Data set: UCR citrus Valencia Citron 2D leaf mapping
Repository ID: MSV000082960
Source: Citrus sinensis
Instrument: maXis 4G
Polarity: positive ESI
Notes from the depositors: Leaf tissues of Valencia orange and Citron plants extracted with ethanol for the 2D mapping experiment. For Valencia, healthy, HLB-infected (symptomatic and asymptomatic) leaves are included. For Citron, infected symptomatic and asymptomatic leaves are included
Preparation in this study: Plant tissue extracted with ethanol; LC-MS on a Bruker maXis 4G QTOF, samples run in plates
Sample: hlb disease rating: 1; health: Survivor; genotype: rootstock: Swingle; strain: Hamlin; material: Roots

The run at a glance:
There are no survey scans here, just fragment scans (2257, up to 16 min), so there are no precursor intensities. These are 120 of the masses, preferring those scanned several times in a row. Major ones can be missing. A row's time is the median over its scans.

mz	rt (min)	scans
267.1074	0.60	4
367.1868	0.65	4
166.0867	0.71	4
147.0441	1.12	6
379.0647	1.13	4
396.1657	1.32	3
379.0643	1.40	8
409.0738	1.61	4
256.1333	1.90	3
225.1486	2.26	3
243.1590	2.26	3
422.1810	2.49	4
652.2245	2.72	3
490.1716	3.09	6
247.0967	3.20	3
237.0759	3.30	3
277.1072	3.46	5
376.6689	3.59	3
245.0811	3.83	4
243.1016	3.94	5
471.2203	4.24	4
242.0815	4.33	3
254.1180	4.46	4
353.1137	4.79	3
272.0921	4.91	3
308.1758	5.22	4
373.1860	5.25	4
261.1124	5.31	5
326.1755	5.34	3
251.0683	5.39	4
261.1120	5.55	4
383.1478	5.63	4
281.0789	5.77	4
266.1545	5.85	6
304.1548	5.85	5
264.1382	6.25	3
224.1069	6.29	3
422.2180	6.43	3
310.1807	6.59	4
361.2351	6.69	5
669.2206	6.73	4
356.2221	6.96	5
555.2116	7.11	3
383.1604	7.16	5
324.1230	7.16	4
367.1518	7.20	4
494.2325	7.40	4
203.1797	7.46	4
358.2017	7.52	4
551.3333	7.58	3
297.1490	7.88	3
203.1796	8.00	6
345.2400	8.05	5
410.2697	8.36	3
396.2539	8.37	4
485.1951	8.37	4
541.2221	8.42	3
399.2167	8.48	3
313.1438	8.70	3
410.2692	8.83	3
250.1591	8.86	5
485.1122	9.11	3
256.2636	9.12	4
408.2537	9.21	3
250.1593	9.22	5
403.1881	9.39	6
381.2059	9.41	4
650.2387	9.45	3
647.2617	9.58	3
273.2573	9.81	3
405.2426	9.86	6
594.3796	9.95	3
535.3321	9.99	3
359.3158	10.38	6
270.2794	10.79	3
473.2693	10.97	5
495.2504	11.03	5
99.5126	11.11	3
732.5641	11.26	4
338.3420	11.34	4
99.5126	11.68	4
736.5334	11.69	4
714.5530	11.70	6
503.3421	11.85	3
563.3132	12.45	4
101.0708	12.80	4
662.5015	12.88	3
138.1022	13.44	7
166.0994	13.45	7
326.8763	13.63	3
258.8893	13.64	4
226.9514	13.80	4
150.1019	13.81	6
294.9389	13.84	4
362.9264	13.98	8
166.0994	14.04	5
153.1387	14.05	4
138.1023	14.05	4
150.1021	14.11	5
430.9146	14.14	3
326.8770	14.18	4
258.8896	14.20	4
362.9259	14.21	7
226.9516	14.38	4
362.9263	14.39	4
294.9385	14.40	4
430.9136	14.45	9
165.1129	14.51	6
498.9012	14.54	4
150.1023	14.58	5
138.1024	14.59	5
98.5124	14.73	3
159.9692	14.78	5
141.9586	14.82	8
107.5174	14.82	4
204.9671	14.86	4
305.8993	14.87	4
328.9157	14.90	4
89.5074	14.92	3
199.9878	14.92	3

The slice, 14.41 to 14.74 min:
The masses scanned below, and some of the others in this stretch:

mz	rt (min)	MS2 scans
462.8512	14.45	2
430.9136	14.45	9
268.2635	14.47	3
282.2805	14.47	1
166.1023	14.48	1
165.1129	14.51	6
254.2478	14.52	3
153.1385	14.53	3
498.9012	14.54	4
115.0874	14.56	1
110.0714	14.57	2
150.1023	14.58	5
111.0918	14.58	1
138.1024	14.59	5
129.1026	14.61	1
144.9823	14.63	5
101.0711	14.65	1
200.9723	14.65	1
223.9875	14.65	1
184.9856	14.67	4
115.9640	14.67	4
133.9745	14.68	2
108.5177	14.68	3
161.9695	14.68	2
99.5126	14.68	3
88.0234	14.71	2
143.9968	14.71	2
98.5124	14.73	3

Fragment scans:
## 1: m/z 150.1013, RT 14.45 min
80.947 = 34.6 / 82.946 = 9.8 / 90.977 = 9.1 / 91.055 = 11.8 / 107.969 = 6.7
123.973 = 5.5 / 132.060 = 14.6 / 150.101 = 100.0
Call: Tentative composition C8H12N3+. This scan alone may not settle the call.

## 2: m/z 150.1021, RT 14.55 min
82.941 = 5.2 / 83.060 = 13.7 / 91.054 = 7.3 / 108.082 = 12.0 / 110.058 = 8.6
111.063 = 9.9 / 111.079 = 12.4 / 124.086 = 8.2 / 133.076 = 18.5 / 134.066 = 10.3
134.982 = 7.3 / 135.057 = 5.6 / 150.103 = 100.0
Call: Likely formula C8H11N3 ([M+H]+, ion C8H12N3+).
Candidates for C8H11N3 [M+H]+, with the chance of each:
  Cyprodinil-TP CGA 249287, Cc1cc(C2CC2)nc(N)n1 (14%)
  2-(4-methylphenyl)guanidine, Cc1ccc(N=C(N)N)cc1 (9%)
  something else (77%)
Peak formulas, by exact mass:
  83.060 C4H7N2+
  91.054 C7H7+
  108.082 C7H10N+
  124.086 C6H10N3+
  133.076 C8H9N2+
  150.103 precursor

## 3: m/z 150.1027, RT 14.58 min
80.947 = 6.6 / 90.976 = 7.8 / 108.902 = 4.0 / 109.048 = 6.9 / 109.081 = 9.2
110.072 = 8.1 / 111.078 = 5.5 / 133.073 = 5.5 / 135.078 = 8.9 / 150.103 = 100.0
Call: Ion formula C8H12N3+; adduct and structure open. This scan alone may not settle the call.

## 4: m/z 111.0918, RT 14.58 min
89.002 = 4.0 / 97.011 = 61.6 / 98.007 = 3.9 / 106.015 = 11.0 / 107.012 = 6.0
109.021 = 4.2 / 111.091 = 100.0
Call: Tentative composition C6H11N2+.

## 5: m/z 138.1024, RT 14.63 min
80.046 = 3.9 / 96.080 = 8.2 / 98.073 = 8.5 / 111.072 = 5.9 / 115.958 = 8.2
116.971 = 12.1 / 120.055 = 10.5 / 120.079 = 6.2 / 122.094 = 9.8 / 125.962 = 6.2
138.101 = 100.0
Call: Tentative composition C7H12N3+. This scan alone may not settle the call.

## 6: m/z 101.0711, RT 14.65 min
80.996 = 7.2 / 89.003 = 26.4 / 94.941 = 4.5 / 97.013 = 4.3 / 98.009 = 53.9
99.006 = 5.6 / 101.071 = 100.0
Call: Ion formula C4H9N2O+; adduct and structure open. This scan alone may not settle the call.

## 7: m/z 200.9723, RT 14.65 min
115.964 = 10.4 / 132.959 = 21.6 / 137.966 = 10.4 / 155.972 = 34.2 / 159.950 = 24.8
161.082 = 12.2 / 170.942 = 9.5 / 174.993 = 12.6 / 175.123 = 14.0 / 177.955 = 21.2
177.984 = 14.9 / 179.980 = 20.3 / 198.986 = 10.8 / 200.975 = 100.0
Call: Likely inorganic or metal-containing ion. This scan alone may not settle the call.

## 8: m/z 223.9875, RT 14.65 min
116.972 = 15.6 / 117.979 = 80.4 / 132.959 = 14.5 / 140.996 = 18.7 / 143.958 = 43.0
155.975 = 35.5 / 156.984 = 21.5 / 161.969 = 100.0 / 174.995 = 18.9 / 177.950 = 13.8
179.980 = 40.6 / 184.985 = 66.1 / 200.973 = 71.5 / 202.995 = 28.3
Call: Likely inorganic or metal-containing ion.

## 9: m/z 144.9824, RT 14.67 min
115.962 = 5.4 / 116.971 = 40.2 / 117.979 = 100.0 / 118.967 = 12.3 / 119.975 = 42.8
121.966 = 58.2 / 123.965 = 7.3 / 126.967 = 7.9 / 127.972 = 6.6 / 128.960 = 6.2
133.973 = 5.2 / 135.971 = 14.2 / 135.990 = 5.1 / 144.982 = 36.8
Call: Likely inorganic or metal-containing ion.

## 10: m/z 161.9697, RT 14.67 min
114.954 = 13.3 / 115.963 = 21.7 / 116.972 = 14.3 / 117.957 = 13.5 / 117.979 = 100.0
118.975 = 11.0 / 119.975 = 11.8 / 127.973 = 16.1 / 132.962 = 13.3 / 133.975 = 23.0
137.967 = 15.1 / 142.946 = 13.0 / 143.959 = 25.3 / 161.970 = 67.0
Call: Likely inorganic or metal-containing ion. This scan alone may not settle the call.

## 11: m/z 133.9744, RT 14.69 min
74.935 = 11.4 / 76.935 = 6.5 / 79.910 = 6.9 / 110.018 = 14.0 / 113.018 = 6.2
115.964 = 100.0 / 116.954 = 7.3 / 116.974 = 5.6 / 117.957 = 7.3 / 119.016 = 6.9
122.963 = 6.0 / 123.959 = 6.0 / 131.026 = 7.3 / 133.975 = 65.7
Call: Likely inorganic or metal-containing ion.

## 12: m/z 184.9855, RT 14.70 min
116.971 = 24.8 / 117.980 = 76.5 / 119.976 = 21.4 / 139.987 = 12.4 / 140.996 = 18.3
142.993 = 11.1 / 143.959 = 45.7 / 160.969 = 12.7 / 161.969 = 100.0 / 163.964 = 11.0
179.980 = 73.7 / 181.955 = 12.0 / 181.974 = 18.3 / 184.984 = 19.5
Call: Likely inorganic or metal-containing ion.

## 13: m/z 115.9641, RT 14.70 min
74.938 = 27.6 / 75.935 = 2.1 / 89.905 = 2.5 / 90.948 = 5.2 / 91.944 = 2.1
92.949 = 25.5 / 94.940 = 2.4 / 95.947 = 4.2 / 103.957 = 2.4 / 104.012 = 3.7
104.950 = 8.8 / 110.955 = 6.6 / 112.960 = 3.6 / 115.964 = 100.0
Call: Likely inorganic or metal-containing ion.

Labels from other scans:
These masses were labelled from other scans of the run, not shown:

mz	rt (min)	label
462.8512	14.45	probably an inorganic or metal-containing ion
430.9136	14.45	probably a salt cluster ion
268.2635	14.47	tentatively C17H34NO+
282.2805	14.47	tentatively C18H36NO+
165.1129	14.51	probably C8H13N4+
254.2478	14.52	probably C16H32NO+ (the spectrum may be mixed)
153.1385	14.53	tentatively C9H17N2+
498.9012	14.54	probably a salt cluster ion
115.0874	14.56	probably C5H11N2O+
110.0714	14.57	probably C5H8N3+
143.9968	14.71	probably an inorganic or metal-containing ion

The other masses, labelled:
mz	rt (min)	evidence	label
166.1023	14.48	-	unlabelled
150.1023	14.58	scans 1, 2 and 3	probably C8H11N3 [M+H]+
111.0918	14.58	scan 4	tentatively C6H11N2+
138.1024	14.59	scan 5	tentatively C7H12N3+
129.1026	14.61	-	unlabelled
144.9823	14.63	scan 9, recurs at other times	probably an inorganic or metal-containing ion (perhaps background, or a peak's tail)
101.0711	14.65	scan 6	probably C4H9N2O+
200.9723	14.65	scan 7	probably an inorganic or metal-containing ion
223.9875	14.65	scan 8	probably an inorganic or metal-containing ion
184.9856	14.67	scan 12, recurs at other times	probably an inorganic or metal-containing ion (perhaps background, or a peak's tail)
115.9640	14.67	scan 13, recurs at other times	probably an inorganic or metal-containing ion (perhaps background, or a peak's tail)
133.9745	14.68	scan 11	probably an inorganic or metal-containing ion
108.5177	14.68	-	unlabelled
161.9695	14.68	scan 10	probably an inorganic or metal-containing ion
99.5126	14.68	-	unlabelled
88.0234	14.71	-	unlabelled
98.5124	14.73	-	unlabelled